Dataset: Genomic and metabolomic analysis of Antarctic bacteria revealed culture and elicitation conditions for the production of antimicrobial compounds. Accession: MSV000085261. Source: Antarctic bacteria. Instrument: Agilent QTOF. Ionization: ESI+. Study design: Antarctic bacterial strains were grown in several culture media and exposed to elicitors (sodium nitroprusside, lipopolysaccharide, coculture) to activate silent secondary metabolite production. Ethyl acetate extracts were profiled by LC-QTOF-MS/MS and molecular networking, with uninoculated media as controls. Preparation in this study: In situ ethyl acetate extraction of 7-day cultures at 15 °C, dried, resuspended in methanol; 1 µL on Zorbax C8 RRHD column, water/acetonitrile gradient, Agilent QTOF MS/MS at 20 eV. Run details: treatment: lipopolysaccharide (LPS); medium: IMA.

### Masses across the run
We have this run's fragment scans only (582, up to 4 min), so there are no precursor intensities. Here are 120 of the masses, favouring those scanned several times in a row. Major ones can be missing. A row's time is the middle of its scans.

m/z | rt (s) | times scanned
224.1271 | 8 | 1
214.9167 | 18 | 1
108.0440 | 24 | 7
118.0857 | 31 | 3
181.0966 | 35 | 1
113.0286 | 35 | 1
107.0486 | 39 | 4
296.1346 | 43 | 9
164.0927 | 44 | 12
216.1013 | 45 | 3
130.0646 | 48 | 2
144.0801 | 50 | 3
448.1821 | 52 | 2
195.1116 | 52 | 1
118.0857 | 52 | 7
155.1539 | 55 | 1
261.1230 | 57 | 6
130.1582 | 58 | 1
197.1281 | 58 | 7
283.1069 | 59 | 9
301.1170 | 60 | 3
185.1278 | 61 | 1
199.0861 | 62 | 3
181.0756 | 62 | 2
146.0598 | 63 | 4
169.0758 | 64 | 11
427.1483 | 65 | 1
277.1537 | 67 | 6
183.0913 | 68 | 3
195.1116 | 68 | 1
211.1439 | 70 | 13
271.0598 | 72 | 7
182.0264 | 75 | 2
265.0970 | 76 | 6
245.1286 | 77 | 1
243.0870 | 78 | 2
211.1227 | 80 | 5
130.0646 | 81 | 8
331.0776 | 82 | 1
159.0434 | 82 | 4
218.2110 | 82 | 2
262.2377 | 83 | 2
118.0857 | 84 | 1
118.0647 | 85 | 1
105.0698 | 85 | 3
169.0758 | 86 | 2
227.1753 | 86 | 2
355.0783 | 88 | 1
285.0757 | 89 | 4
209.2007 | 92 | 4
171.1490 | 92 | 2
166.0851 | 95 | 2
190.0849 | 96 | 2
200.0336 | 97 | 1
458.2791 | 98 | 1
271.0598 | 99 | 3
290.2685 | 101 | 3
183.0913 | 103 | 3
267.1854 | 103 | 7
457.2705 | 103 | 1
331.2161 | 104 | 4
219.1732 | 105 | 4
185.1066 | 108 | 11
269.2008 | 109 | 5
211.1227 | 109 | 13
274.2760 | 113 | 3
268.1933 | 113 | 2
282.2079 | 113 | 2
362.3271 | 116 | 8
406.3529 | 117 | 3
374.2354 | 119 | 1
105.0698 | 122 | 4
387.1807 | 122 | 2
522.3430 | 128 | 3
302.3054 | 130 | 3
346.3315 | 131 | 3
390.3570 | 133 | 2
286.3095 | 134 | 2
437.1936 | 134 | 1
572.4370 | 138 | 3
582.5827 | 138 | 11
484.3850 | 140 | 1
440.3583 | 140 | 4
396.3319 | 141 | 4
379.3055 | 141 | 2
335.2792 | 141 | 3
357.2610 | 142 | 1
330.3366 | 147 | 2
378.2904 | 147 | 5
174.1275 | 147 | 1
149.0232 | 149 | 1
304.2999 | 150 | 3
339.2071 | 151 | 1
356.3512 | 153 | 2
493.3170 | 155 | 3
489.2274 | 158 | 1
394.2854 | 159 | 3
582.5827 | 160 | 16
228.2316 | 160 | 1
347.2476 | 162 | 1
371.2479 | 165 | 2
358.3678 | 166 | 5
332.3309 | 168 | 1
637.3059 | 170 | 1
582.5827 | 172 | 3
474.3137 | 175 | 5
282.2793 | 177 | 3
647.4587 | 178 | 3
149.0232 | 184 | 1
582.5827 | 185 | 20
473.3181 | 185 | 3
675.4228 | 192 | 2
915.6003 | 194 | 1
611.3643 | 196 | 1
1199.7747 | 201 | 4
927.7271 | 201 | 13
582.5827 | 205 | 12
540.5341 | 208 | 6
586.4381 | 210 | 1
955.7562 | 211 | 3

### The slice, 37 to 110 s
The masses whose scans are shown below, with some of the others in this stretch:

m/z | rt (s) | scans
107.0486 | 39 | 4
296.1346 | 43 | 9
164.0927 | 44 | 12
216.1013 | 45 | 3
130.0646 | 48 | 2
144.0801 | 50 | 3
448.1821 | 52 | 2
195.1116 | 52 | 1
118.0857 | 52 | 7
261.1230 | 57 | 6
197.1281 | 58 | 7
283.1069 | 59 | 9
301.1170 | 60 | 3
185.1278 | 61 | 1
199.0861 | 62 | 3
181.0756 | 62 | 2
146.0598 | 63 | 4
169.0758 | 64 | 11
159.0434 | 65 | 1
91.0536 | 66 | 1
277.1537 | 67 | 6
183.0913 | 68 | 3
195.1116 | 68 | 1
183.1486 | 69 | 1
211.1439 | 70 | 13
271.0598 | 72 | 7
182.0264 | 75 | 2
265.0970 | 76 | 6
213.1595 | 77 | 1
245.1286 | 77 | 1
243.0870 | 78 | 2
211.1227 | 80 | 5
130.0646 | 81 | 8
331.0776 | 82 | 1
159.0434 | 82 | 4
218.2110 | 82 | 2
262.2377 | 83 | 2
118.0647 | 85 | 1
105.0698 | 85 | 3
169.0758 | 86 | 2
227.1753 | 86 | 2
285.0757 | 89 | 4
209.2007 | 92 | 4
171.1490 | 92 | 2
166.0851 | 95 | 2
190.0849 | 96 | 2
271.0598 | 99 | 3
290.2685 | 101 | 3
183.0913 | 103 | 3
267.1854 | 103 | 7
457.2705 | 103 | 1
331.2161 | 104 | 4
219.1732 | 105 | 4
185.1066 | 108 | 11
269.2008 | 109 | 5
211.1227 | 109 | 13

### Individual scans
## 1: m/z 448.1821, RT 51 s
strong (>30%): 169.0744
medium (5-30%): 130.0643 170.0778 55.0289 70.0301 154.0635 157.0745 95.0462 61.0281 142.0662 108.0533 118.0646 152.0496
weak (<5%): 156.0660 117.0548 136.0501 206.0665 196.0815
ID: By mass alone: 70.0301 C3H4NO+, 61.0281 C2H5O2+, 55.0289 C2H3N2+. No confident formula. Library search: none.

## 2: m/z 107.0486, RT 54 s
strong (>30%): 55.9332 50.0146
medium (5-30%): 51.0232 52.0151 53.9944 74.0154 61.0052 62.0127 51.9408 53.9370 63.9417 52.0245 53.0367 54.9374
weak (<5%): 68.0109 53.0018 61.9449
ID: The ion is C7H7O+. This scan alone may not settle the call. Some main peaks are unassigned, so the spectrum may be mixed.

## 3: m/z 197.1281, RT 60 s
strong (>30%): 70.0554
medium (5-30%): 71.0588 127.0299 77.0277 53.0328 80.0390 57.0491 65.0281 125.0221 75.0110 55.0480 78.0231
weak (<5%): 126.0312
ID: Ion formula probably C10H17N2O2+. This scan alone may not settle the call. Some main peaks are unassigned, so the spectrum may be mixed.

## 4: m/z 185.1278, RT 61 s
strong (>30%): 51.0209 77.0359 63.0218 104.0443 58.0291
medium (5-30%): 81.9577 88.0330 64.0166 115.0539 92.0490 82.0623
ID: Ion formula probably C9H17N2O2+. This scan alone may not settle the call. Some main peaks are unassigned, so the spectrum may be mixed.

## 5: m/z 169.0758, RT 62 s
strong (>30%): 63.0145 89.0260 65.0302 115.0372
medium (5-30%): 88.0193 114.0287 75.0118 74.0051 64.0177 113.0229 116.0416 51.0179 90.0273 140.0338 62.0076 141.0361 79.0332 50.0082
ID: The ion is C11H9N2+. This scan alone may not settle the call. Some main peaks are unassigned, so the spectrum may be mixed.

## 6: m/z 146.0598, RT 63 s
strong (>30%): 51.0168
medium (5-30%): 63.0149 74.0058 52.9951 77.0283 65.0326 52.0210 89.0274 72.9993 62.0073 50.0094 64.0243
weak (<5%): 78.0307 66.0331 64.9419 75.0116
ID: The ion is C9H8NO+. Some main peaks are unassigned, so the spectrum may be mixed.

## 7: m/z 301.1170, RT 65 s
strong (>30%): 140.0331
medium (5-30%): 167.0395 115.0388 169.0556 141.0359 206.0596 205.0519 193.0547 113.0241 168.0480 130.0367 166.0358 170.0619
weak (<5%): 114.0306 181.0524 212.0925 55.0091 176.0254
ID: C16H17N2O4+; most likely C16H16N2O4 as [M+H]+. No structure assigned. Class: Harmala alkaloids. This scan alone may not settle the call.
Ranked candidates for C16H16N2O4 [M+H]+: 3,4,5-trihydroxy-1-(9H-pyrido[3,4-b]indol-1-yl)pentan-1-one, O=C(CC(O)C(O)CO)c1nccc2c1[nH]c1ccccc12: 42% | other: 58%

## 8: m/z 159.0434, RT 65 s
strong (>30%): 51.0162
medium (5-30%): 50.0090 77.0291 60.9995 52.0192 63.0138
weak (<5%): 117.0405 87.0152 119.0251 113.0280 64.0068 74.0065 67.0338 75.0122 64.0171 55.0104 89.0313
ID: The ion is C10H7O2+. This scan alone may not settle the call. Some main peaks are unassigned, so the spectrum may be mixed.

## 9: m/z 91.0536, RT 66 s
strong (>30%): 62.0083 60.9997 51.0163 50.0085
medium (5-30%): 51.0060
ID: The ion is C7H7+. This scan alone may not settle the call. Some main peaks are unassigned, so the spectrum may be mixed.

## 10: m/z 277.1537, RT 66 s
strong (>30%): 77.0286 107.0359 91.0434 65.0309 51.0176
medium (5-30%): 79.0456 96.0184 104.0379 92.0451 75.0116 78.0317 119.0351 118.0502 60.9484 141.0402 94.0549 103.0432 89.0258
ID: The ion is C15H21N2O3+. This scan alone may not settle the call. Some main peaks are unassigned, so the spectrum may be mixed.

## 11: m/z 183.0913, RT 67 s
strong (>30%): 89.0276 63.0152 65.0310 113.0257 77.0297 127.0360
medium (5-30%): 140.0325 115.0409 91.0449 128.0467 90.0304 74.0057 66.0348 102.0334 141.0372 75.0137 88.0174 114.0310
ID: Ion formula probably C12H11N2+. This scan alone may not settle the call. Some main peaks are unassigned, so the spectrum may be mixed.

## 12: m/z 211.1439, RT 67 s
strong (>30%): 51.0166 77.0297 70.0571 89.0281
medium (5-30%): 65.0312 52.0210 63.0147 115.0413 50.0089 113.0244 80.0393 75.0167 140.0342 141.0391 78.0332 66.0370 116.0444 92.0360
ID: Ion formula probably C11H19N2O2+. This scan alone may not settle the call. Some main peaks are unassigned, so the spectrum may be mixed.

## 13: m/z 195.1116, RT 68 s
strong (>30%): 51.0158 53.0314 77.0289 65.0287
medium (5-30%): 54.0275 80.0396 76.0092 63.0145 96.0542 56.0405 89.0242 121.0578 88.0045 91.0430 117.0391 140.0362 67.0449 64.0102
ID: Ion formula probably C10H15N2O2+. This scan alone may not settle the call. Some main peaks are unassigned, so the spectrum may be mixed.

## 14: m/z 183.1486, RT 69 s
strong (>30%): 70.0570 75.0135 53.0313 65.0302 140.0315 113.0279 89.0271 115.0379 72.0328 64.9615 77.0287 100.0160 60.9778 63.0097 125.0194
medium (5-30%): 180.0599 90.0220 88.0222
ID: Ion formula probably C10H19N2O+. This scan alone may not settle the call. Some main peaks are unassigned, so the spectrum may be mixed.

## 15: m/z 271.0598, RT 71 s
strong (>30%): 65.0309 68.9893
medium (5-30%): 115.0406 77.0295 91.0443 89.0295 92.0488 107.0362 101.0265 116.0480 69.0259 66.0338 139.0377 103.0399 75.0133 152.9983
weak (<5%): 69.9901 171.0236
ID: The ion is C15H11O5+. This scan alone may not settle the call. Some main peaks are unassigned, so the spectrum may be mixed.

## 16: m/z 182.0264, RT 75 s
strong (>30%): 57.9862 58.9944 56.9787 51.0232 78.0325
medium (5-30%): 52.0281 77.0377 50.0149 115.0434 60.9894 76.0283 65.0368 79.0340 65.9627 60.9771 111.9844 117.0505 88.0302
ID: Ion formula probably C8H8NO2S+. This scan alone may not settle the call.

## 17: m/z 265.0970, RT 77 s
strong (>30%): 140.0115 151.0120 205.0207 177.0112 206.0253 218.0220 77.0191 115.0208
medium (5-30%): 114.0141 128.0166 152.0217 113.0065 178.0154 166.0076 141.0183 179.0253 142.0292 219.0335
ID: Neutral losses: C3H9N to 206.0253. Ion formula probably C16H13N2O2+. This scan alone may not settle the call. Some main peaks are unassigned, so the spectrum may be mixed.

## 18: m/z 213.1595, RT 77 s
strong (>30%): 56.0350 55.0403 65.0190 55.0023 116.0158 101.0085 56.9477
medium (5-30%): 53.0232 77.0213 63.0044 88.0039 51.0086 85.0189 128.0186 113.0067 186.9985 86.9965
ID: Ion formula probably C11H21N2O2+. This scan alone may not settle the call. Some main peaks are unassigned, so the spectrum may be mixed.

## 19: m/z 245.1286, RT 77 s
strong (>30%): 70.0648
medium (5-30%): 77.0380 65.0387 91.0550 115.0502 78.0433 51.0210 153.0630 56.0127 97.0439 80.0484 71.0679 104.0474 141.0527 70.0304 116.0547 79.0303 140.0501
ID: [M+H]+ of C14H16N2O2; a weak lead is cyclo(L-Phe-D-Pro), O=C1NC(Cc2ccccc2)C(=O)N2CCCC12 or something close to it.

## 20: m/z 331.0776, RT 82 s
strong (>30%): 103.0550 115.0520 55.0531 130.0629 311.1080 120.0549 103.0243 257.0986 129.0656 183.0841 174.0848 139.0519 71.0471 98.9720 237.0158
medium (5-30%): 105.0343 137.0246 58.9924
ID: By mass alone: 55.0531 C4H7+. No confident formula. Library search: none.

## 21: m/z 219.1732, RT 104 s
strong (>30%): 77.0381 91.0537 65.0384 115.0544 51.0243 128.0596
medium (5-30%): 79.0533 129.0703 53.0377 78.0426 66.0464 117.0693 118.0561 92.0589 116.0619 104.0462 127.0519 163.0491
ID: The ion is C15H23O+.

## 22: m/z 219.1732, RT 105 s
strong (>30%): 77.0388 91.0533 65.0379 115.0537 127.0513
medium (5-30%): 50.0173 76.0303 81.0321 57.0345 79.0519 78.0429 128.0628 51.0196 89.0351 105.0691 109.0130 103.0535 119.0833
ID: The ion is C15H23O+.

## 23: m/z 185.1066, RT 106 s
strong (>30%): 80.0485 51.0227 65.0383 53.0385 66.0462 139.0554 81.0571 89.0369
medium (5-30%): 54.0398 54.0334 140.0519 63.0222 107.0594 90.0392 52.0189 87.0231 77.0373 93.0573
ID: C12H13N2+; most likely C12H12N2 as [M+H]+. No structure assigned.

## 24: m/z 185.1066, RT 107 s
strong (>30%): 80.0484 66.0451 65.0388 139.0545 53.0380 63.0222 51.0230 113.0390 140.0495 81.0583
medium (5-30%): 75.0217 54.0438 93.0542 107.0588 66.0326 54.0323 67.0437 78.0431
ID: C12H13N2+; most likely C12H12N2 as [M+H]+. No structure assigned.

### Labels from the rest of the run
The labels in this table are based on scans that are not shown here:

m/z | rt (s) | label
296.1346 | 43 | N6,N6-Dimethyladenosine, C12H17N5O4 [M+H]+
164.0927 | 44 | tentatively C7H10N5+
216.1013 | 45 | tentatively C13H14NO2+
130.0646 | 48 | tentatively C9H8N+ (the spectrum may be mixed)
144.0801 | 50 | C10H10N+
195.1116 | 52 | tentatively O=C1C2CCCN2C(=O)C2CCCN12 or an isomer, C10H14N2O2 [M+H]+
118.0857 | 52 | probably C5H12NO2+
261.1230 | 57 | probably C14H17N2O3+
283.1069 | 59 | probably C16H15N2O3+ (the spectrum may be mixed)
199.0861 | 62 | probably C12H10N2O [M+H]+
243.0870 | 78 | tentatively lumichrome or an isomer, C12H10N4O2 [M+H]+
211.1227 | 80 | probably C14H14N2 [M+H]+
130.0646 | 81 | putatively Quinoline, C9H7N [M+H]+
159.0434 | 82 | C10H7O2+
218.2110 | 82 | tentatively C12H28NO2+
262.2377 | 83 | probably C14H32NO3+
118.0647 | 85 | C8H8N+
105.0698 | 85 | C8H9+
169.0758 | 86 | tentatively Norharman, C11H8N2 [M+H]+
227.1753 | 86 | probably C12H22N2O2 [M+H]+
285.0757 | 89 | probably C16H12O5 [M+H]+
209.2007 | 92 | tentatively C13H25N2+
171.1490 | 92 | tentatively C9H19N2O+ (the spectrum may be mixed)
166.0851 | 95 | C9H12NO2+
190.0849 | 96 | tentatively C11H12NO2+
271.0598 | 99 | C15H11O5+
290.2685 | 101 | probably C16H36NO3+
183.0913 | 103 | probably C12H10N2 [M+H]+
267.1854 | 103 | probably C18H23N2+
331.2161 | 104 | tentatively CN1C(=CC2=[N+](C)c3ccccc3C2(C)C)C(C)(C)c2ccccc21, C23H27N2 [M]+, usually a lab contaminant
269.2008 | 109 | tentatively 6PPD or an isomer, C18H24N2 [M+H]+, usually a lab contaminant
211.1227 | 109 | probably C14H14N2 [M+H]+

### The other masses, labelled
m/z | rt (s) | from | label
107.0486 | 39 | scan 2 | probably C7H7O+ (the spectrum may be mixed)
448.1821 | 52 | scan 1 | unlabelled
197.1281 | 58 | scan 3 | tentatively C10H17N2O2+ (the spectrum may be mixed)
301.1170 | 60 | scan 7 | probably C16H16N2O4 [M+H]+
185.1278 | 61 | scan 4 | tentatively C9H17N2O2+ (the spectrum may be mixed)
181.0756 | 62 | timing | probably [M+H-H2O]+ of the molecule that gives 199.0861 (C12H10N2O)
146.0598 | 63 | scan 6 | probably C9H8NO+ (the spectrum may be mixed)
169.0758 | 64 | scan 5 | probably C11H9N2+ (the spectrum may be mixed)
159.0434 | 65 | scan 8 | probably C10H7O2+ (the spectrum may be mixed)
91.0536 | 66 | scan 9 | probably C7H7+ (the spectrum may be mixed)
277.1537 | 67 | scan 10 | probably C15H21N2O3+ (the spectrum may be mixed)
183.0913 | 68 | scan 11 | tentatively C12H11N2+ (the spectrum may be mixed)
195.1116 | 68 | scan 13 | tentatively C10H15N2O2+ (the spectrum may be mixed)
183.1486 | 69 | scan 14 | tentatively C10H19N2O+ (the spectrum may be mixed)
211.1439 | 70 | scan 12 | tentatively C11H19N2O2+ (the spectrum may be mixed)
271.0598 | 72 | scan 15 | probably C15H11O5+ (the spectrum may be mixed)
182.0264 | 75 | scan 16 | tentatively C8H8NO2S+
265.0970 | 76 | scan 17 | tentatively C16H13N2O2+ (the spectrum may be mixed)
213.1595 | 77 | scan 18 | tentatively C11H21N2O2+ (the spectrum may be mixed)
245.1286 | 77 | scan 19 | tentatively cyclo(L-Phe-D-Pro) or an isomer, C14H16N2O2 [M+H]+
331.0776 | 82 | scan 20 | unlabelled
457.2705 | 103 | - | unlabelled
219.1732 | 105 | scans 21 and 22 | C15H23O+
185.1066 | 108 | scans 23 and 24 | probably C12H12N2 [M+H]+

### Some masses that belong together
- At 62 s, 2 masses probably come from one molecule, C12H10N2O: 199.0861 [M+H]+ and 181.0756 [M+H-H2O]+.